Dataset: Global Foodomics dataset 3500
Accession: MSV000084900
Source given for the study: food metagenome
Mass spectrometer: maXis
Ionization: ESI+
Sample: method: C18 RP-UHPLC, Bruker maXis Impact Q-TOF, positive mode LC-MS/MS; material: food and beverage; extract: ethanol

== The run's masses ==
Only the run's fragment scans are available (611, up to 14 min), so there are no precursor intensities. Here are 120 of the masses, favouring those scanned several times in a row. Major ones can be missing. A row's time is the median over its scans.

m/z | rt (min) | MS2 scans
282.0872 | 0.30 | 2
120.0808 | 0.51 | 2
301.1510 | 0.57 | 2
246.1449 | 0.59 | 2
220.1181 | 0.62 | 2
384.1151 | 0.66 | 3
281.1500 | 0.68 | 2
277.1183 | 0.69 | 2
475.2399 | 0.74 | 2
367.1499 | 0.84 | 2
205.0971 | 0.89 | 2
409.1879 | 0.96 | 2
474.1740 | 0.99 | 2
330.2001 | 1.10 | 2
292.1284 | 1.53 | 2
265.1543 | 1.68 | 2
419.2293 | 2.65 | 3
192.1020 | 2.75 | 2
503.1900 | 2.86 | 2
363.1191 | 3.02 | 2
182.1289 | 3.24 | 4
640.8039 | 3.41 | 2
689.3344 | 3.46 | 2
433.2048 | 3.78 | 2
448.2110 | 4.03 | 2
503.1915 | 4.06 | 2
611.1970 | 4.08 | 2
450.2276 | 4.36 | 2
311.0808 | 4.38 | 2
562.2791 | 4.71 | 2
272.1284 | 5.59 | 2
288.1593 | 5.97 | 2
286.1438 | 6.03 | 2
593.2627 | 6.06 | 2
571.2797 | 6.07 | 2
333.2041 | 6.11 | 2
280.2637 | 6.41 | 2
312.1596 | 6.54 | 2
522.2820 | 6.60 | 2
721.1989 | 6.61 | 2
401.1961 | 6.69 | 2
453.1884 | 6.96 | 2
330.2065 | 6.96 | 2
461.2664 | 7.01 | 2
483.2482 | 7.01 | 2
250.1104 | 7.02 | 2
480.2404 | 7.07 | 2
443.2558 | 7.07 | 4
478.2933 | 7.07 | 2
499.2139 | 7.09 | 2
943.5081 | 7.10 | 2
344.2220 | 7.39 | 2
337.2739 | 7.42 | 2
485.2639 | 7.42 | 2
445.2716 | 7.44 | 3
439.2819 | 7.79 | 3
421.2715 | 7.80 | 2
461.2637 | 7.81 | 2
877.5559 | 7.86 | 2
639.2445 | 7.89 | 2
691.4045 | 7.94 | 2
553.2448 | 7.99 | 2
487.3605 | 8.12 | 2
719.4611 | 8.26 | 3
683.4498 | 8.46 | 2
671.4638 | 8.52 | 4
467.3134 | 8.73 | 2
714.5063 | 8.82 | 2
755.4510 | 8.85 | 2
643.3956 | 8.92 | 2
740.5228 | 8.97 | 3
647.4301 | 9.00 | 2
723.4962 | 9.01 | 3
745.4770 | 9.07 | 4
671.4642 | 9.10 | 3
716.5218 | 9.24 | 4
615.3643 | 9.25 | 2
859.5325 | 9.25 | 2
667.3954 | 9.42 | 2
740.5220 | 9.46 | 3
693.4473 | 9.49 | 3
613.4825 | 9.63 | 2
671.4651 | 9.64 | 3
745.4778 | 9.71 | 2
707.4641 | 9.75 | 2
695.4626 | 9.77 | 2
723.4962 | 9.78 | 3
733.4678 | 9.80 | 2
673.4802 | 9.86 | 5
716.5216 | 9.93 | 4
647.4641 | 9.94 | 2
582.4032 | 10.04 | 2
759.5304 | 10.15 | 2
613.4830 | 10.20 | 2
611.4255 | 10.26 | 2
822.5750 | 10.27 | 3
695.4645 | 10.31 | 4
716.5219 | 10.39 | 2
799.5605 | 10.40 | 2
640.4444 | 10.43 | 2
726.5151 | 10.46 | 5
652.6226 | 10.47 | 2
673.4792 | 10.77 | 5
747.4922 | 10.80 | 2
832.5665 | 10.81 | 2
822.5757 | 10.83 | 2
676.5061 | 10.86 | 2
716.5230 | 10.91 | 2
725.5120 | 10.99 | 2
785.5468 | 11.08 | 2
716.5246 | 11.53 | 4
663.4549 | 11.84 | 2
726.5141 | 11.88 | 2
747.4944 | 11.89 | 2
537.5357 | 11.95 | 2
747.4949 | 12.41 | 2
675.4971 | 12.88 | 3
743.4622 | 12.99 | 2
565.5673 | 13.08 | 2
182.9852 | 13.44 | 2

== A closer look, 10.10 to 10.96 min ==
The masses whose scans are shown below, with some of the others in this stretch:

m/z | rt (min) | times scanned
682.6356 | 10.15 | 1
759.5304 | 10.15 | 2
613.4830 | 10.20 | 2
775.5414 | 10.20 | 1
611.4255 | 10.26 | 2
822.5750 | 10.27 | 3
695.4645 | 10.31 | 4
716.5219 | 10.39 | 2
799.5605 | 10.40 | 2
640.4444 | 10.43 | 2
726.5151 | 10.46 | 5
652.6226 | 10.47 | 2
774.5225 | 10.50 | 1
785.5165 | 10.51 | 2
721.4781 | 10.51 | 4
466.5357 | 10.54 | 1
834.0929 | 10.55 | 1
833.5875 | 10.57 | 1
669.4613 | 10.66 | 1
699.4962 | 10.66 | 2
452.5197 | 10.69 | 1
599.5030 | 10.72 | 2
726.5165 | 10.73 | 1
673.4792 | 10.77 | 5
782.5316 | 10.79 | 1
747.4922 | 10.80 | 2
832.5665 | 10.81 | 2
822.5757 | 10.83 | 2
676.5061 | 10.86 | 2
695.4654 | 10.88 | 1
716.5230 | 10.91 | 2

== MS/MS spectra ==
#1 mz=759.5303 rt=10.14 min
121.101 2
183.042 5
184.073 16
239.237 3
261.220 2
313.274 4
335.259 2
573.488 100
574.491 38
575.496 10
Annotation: Ion formula probably C43H77NaO7P+. This ion alone may not settle the call. Estimated probability 0.60.

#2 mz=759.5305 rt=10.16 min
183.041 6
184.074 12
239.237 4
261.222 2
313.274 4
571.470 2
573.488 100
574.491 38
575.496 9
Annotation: Ion formula probably C43H77NaO7P+. This ion alone may not settle the call. Estimated probability 0.54.
Peak formulas, by exact mass: m/z 573.488 C37H65O4+; m/z 313.274 C19H37O3+

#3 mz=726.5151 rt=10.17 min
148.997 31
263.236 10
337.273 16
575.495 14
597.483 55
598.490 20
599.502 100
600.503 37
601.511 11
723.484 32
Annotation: [M+H]+ of C41H73O8P; a weak lead is CCC=CCC=CCC=CCCCCCC(=O)OC(COC(=O)CCCCCCCCCC=CCCCCCCCC)COP(=O)(O)OCC or something close to it. The selected precursor is its M+1 isotope peak. Estimated probability 0.52.

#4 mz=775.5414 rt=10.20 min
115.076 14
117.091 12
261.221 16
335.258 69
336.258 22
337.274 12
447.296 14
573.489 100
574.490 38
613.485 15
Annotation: Unknown.

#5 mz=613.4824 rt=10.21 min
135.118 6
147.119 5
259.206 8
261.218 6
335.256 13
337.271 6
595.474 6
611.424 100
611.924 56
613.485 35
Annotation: The ion is C39H65O5+. This scan alone may not settle the call. Much of the strong signal is not assigned to this ion.

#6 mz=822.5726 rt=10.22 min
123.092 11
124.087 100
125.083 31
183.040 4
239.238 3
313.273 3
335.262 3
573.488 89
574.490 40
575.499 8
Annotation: Low-mass fragments fit 125.083 C5H9N4+, 124.087 C6H10N3+, 123.092 C7H11N2+.

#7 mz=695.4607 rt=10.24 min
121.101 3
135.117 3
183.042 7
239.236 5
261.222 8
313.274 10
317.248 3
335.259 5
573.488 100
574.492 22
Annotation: C37H69NaO8P+; most likely C37H69O8P as [M+Na]+. No structure assigned. This scan alone may not settle the call. Estimated probability 0.79.
Peak formulas, by exact mass: m/z 573.488 C35H66NaO4+; m/z 335.259 C21H35O3+; m/z 313.274 C19H37O3+; m/z 261.222 C18H29O+; m/z 239.236 C16H31O+

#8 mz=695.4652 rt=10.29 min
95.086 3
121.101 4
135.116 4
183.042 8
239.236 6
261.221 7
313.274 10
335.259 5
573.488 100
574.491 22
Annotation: C37H69NaO8P+; most likely C37H69O8P as [M+Na]+. No structure assigned. This scan alone may not settle the call. Estimated probability 0.81.
Peak formulas, by exact mass: m/z 573.488 C35H66NaO4+; m/z 335.259 C21H35O3+; m/z 313.274 C19H37O3+; m/z 261.221 C18H29O+; m/z 135.116 C10H15+; m/z 121.101 C9H13+

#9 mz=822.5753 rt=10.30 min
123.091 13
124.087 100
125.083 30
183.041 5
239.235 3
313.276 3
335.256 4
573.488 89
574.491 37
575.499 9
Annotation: Low-mass fragments fit 125.083 C5H9N4+, 124.087 C6H10N3+, 123.091 C7H11N2+.

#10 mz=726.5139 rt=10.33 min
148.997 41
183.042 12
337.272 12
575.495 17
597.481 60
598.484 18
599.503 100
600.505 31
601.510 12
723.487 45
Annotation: [M+H]+ of C41H73O8P; a weak lead is CCC=CCC=CCC=CCCCCCC(=O)OC(COC(=O)CCCCCCCCCC=CCCCCCCCC)COP(=O)(O)OCC or something close to it. The selected precursor is its M+1 isotope peak. Estimated probability 0.51.

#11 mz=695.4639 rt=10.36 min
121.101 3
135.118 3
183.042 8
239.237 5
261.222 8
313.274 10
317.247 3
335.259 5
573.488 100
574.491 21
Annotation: C37H69NaO8P+; most likely C37H69O8P as [M+Na]+. No structure assigned. This scan alone may not settle the call. Estimated probability 0.74.
Peak formulas, by exact mass: m/z 573.488 C35H66NaO4+; m/z 335.259 C21H35O3+; m/z 313.274 C19H37O3+; m/z 261.222 C18H29O+; m/z 239.237 C16H31O+

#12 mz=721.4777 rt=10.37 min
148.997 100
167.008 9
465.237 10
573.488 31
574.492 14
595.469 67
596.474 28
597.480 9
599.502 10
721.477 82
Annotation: C39H71NaO8P+; most likely C39H71O8P as [M+Na]+. No structure assigned. Estimated probability 0.99. Class: Glycerophospholipids.
Peak formulas, by exact mass: m/z 721.477 precursor; m/z 599.502 C37H68NaO4+; m/z 573.488 C37H65O4+; m/z 465.237 C23H39NaO6P+; m/z 167.008 C2H9NaO5P+; m/z 148.997 C2H7NaO4P+

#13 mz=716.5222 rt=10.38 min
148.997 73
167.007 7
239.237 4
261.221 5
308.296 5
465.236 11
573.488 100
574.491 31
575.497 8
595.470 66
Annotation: [M+NH4]+ of C39H71O8P; a weak lead is CCC=CCC=CCC=CCCCCCCCC(=O)OC(COC(=O)CCCCCCCCCCCCCCC)COP(=O)(O)OCC or something close to it. Estimated probability 0.66.
Peak formulas, by exact mass: m/z 595.470 C32H68O7P+; m/z 573.488 C37H65O4+; m/z 308.296 C20H38NO+; m/z 261.221 C18H29O+; m/z 239.237 C16H31O+

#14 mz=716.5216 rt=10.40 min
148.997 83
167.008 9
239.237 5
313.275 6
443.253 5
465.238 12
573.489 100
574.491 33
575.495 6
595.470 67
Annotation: [M+NH4]+ of C39H71O8P; a weak lead is CCC=CCC=CCC=CCCCCCCCC(=O)OC(COC(=O)CCCCCCCCCCCCCCC)COP(=O)(O)OCC or something close to it. Estimated probability 0.66.
Peak formulas, by exact mass: m/z 595.470 C32H68O7P+; m/z 573.489 C37H65O4+; m/z 239.237 C16H31O+

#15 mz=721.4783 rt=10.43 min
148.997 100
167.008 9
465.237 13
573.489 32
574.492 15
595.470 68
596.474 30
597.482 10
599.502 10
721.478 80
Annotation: C39H71NaO8P+; most likely C39H71O8P as [M+Na]+. No structure assigned. Estimated probability 0.99. Class: Glycerophospholipids.
Peak formulas, by exact mass: m/z 721.478 precursor; m/z 599.502 C37H68NaO4+; m/z 573.489 C37H65O4+; m/z 465.237 C23H39NaO6P+; m/z 167.008 C2H9NaO5P+; m/z 148.997 C2H7NaO4P+

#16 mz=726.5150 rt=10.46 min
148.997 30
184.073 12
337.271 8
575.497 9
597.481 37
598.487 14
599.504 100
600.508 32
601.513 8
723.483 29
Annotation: [M+H]+ of C41H73O8P; a weak lead is CCC=CCC=CCC=CCCCCCC(=O)OC(COC(=O)CCCCCCCCCC=CCCCCCCCC)COP(=O)(O)OCC or something close to it. The selected precursor is its M+1 isotope peak. Estimated probability 0.52.

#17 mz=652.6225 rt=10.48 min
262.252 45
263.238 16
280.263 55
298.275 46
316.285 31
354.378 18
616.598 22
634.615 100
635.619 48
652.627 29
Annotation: C41H82NO4+; most likely C41H81NO4 as [M+H]+. No structure assigned. Estimated probability 0.98. Class: Sphingolipids.
Peak formulas, by exact mass: m/z 652.627 precursor; m/z 634.615 C41H80NO3+ loss of H2O; m/z 316.285 C18H38NO3+; m/z 298.275 C18H36NO2+; m/z 280.263 C18H34NO+; m/z 263.238 C18H31O+; m/z 262.252 C18H32N+

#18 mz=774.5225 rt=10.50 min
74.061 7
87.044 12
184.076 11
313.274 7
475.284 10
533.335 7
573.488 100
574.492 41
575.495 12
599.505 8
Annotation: Low-mass fragments fit 87.044 C4H7O2+, 74.061 C3H8NO+.

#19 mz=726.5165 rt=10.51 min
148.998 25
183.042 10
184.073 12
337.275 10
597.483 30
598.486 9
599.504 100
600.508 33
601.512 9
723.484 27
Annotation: C41H74O8P+; most likely C41H73O8P as [M+H]+. No structure assigned. The selected precursor is its M+1 isotope peak. Estimated probability 0.70.

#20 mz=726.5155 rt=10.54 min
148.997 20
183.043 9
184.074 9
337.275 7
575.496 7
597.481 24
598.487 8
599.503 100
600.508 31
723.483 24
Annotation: [M+H]+ of C41H73O8P; a weak lead is CCC=CCC=CCC=CCCCCCC(=O)OC(COC(=O)CCCCCCCCCC=CCCCCCCCC)COP(=O)(O)OCC or something close to it. The selected precursor is its M+1 isotope peak. Estimated probability 0.51.

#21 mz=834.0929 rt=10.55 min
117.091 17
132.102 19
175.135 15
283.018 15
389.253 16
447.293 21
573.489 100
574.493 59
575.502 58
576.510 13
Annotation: Low-mass fragments fit 132.102 C6H14NO2+, 117.091 C6H13O2+.

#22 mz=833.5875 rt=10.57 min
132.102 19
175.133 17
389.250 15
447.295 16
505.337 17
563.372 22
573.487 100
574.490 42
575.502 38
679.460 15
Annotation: Tentatively the lipid PC 40:7 (C48H82NO8P, [M+H]+). The selected precursor is its M+1 isotope peak. Estimated probability 0.50.

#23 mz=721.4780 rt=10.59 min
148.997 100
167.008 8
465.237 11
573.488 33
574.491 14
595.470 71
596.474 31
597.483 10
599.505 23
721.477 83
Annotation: C39H71NaO8P+; most likely C39H71O8P as [M+Na]+. No structure assigned. Estimated probability 0.98. Class: Glycerophospholipids.
Peak formulas, by exact mass: m/z 721.477 precursor; m/z 465.237 C23H39NaO6P+; m/z 167.008 C2H9NaO5P+; m/z 148.997 C2H7NaO4P+

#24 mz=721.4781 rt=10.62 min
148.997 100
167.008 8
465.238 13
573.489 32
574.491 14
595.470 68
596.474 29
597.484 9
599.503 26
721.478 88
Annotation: C39H71NaO8P+; most likely C39H71O8P as [M+Na]+. No structure assigned. Estimated probability 0.98. Class: Glycerophospholipids.
Peak formulas, by exact mass: m/z 721.478 precursor; m/z 599.503 C37H68NaO4+; m/z 597.484 C37H66NaO4+; m/z 573.489 C37H65O4+; m/z 465.238 C23H39NaO6P+; m/z 167.008 C2H9NaO5P+; m/z 148.997 C2H7NaO4P+

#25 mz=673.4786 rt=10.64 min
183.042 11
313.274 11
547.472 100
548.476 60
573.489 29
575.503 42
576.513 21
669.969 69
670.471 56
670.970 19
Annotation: Ion formula probably C37H70O8P+. This scan alone may not settle the call.

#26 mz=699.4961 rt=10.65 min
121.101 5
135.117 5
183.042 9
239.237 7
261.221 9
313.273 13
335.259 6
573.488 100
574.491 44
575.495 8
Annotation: [M+H]+ of C39H71O8P; a weak lead is CCC=CCC=CCC=CCCCCCCCC(=O)OC(COC(=O)CCCCCCCCCCCCCCC)COP(=O)(O)OCC or something close to it. Estimated probability 0.68. Class: Glycerophospholipids.
Peak formulas, by exact mass: m/z 573.488 C37H65O4+; m/z 335.259 C21H35O3+; m/z 313.273 C19H37O3+; m/z 261.221 C18H29O+; m/z 239.237 C16H31O+; m/z 183.042 C5H12O5P+; m/z 135.117 C10H15+; m/z 121.101 C9H13+

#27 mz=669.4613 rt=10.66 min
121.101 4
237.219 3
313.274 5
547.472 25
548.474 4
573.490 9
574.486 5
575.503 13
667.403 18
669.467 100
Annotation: Low-mass fragments fit 121.101 C9H13+.

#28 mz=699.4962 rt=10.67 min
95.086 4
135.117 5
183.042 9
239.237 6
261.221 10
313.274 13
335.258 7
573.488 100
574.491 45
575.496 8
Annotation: [M+H]+ of C39H71O8P; a weak lead is CCC=CCC=CCC=CCCCCCCCC(=O)OC(COC(=O)CCCCCCCCCCCCCCC)COP(=O)(O)OCC or something close to it. Estimated probability 0.68.
Peak formulas, by exact mass: m/z 573.488 C37H65O4+; m/z 335.258 C21H35O3+; m/z 313.274 C19H37O3+; m/z 261.221 C18H29O+; m/z 239.237 C16H31O+; m/z 183.042 C5H12O5P+; m/z 135.117 C10H15+; m/z 95.086 C7H11+

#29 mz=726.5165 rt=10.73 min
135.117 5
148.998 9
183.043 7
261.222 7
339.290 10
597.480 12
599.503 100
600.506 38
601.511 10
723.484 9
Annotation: Ion formula probably C41H74O8P+. The selected precursor is its M+1 isotope peak. Estimated probability 0.73.

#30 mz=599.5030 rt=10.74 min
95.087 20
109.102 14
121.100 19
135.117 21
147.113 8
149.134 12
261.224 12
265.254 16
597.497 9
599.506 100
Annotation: Ion formula probably C39H67O4+.

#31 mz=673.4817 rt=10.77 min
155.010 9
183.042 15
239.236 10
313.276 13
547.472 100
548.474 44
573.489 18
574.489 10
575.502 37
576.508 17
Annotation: [M+H]+ of C37H69O8P: CCCCCCC=CCCCCCCCC(=O)OCC(COP(=O)(O)OCC)OC(=O)CCCCCCCC=CCCCCCC, or an isomer much like it. Estimated probability 0.91. Class: Glycerophospholipids.
Candidates for C37H69O8P [M+H]+, with the chance of each: CCCCCCC=CCCCCCCCC(=O)OCC(COP(=O)(O)OCC)OC(=O)CCCCCCCC=CCCCCCC (0.27); CCCCCC=CCCCCCCCC(=O)OCC(COP(=O)(O)OCC)OC(=O)CCCCCCCC=CCCCCCCC (0.06); CCCCCC=CCC=CCCCCCCCC(=O)OC(COC(=O)CCCCCCCCCCCCC)COP(=O)(O)OCC (0.05); CCCC=CCCCCCCCC(=O)OCC(COP(=O)(O)OCC)OC(=O)CCCCCCCC=CCCCCCCCCC (0.04); not listed (0.58)
Peak formulas, by exact mass: m/z 575.502 C37H67O4+ loss of H3PO4; m/z 573.489 C37H65O4+; m/z 547.472 C35H63O4+; m/z 239.236 C16H31O+; m/z 183.042 C5H12O5P+; m/z 155.010 C3H8O5P+

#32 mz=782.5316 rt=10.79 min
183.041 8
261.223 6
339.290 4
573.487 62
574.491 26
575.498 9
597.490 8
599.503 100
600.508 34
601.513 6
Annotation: Ion formula probably C43H77NO9P+. Estimated probability 0.76.
Peak formulas, by exact mass: m/z 599.503 C39H67O4+; m/z 597.490 C39H65O4+; m/z 573.487 C37H65O4+; m/z 339.290 C21H39O3+; m/z 261.223 C18H29O+

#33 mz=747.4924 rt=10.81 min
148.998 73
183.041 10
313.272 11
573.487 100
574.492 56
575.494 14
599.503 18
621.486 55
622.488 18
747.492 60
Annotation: [M+Na]+ of C41H73O8P: CCCCCC=CCC=CCCCCCCCC(=O)OCC(COP(=O)(O)OCC)OC(=O)CCCCCCCC=CCC=CCCCCC, or an isomer much like it. Estimated probability 0.91. Class: Glycerophospholipids.
Candidates for C41H73O8P [M+Na]+, with the chance of each: CCCCCC=CCC=CCCCCCCCC(=O)OCC(COP(=O)(O)OCC)OC(=O)CCCCCCCC=CCC=CCCCCC (0.18); CCCCCC=CCC=CCC=CCC=CCCCC(=O)OC(COC(=O)CCCCCCCCCCCCCCC)COP(=O)(O)OCC (0.12); CCC=CCC=CCC=CCC=CCCC(=O)OC(COC(=O)CCCCCCCCCCCCCCCCCCC)COP(=O)(O)OCC (0.06); not listed (0.64)
Peak formulas, by exact mass: m/z 747.492 precursor; m/z 148.998 C2H7NaO4P+

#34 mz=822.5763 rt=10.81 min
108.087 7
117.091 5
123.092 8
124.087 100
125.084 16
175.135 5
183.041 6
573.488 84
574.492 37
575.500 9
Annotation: Low-mass fragments fit 124.087 C6H10N3+, 123.092 C7H11N2+.

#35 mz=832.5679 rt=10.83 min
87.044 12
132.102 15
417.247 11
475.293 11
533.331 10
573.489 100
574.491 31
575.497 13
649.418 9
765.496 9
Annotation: Low-mass fragments fit 132.102 C6H14NO2+, 87.044 C4H7O2+.

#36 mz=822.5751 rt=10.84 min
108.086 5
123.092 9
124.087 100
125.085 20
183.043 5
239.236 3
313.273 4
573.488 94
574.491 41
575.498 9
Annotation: Low-mass fragments fit 124.087 C6H10N3+, 123.092 C7H11N2+.

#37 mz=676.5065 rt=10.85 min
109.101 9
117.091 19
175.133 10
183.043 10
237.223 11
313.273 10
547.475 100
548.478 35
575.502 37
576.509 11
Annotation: Low-mass fragments fit 117.091 C6H13O2+, 109.101 C8H13+.

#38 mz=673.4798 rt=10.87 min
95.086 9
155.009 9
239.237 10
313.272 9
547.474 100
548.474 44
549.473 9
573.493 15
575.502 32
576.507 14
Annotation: C37H70O8P+; most likely C37H69O8P as [M+H]+. No structure assigned. Estimated probability 0.97. Class: Glycerophospholipids.
Peak formulas, by exact mass: m/z 575.502 C37H67O4+ loss of H3PO4; m/z 547.474 C35H63O4+; m/z 239.237 C16H31O+; m/z 95.086 C7H11+

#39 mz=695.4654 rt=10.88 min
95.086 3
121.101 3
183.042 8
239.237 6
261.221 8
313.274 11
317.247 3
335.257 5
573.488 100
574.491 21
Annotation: [M+Na]+ of C37H69O8P; probably CCCCCCC=CCCCCCCCC(=O)OCC(COP(=O)(O)OCC)OC(=O)CCCCCCCC=CCCCCCC or a near isomer. This ion alone may not settle the call. Estimated probability 0.77.
Peak formulas, by exact mass: m/z 573.488 C35H66NaO4+; m/z 335.257 C21H35O3+; m/z 313.274 C19H37O3+; m/z 261.221 C18H29O+; m/z 239.237 C16H31O+

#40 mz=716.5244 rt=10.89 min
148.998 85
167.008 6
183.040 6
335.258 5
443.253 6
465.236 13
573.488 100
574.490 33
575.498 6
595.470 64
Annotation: [M+NH4]+ of C39H71O8P; a weak lead is CCC=CCC=CCC=CCCCCCCCC(=O)OC(COC(=O)CCCCCCCCCCCCCCC)COP(=O)(O)OCC or something close to it. Estimated probability 0.66.
Peak formulas, by exact mass: m/z 595.470 C32H68O7P+; m/z 573.488 C37H65O4+; m/z 335.258 C21H35O3+

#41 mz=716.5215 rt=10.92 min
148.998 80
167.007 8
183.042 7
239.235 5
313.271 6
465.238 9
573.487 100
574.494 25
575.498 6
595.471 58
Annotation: [M+NH4]+ of C39H71O8P; a weak lead is CCC=CCC=CCC=CCCCCCCCC(=O)OC(COC(=O)CCCCCCCCCCCCCCC)COP(=O)(O)OCC or something close to it. Estimated probability 0.66.
Peak formulas, by exact mass: m/z 595.471 C32H68O7P+; m/z 574.494 C37H66O4+•; m/z 573.487 C37H65O4+; m/z 183.042 C5H12O5P+

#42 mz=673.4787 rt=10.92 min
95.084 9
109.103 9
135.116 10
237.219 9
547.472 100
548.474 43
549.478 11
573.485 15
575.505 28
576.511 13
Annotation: [M+H]+ of C37H69O8P: CCCCCCC=CCCCCCCCC(=O)OCC(COP(=O)(O)OCC)OC(=O)CCCCCCCC=CCCCCCC, or an isomer much like it. Estimated probability 0.91.
Candidates for C37H69O8P [M+H]+, with the chance of each: CCCCCCC=CCCCCCCCC(=O)OCC(COP(=O)(O)OCC)OC(=O)CCCCCCCC=CCCCCCC (0.27); CCCCCC=CCCCCCCCC(=O)OCC(COP(=O)(O)OCC)OC(=O)CCCCCCCC=CCCCCCCC (0.06); CCCCCC=CCC=CCCCCCCCC(=O)OC(COC(=O)CCCCCCCCCCCCC)COP(=O)(O)OCC (0.05); CCCC=CCCCCCCCC(=O)OCC(COP(=O)(O)OCC)OC(=O)CCCCCCCC=CCCCCCCCCC (0.04); not listed (0.58)
Peak formulas, by exact mass: m/z 575.505 C37H67O4+ loss of H3PO4; m/z 547.472 C35H63O4+; m/z 135.116 C10H15+

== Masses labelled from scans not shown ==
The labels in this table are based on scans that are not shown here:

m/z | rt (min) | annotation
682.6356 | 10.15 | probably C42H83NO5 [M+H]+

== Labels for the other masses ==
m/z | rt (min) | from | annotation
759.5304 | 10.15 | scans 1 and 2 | tentatively C43H77NaO7P+
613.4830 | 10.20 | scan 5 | probably C39H65O5+ (the spectrum may be mixed)
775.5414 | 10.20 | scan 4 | no label
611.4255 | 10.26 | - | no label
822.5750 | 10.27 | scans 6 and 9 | no label
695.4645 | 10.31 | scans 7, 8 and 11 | probably C37H69O8P [M+Na]+
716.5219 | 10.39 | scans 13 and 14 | tentatively CCC=CCC=CCC=CCCCCCCCC(=O)OC(COC(=O)CCCCCCCCCCCCCCC)COP(=O)(O)OCC or an isomer, C39H71O8P [M+NH4]+
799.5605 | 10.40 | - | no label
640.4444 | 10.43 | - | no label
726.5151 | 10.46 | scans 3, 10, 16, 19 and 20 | perhaps an isotope peak of C41H74O8P+
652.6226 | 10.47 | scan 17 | probably C41H81NO4 [M+H]+
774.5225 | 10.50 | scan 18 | no label
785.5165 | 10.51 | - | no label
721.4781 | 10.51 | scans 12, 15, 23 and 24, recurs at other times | probably C39H71O8P [M+Na]+ (perhaps background, or a peak's tail)
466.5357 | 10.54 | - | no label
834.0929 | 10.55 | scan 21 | no label
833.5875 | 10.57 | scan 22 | perhaps an isotope peak of C48H83NO8P+
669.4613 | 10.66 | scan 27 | no label
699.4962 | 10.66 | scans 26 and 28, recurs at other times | tentatively CCC=CCC=CCC=CCCCCCCCC(=O)OC(COC(=O)CCCCCCCCCCCCCCC)COP(=O)(O)OCC or an isomer, C39H71O8P [M+H]+ (perhaps background, or a peak's tail)
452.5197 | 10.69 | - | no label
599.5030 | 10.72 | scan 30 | tentatively C39H67O4+
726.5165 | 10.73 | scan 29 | perhaps an isotope peak of C41H74O8P+
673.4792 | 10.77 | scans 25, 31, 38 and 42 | CCCCCCC=CCCCCCCCC(=O)OCC(COP(=O)(O)OCC)OC(=O)CCCCCCCC=CCCCCCC or an isomer, C37H69O8P [M+H]+
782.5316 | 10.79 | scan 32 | tentatively C43H77NO9P+
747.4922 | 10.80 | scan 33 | CCCCCC=CCC=CCCCCCCCC(=O)OCC(COP(=O)(O)OCC)OC(=O)CCCCCCCC=CCC=CCCCCC or an isomer, C41H73O8P [M+Na]+
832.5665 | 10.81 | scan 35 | no label
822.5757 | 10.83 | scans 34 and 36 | no label
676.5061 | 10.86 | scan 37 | no label
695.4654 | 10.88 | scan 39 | likely CCCCCCC=CCCCCCCCC(=O)OCC(COP(=O)(O)OCC)OC(=O)CCCCCCCC=CCCCCCC or an isomer, C37H69O8P [M+Na]+
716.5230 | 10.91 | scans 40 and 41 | tentatively CCC=CCC=CCC=CCCCCCCCC(=O)OC(COC(=O)CCCCCCCCCCCCCCC)COP(=O)(O)OCC or an isomer, C39H71O8P [M+NH4]+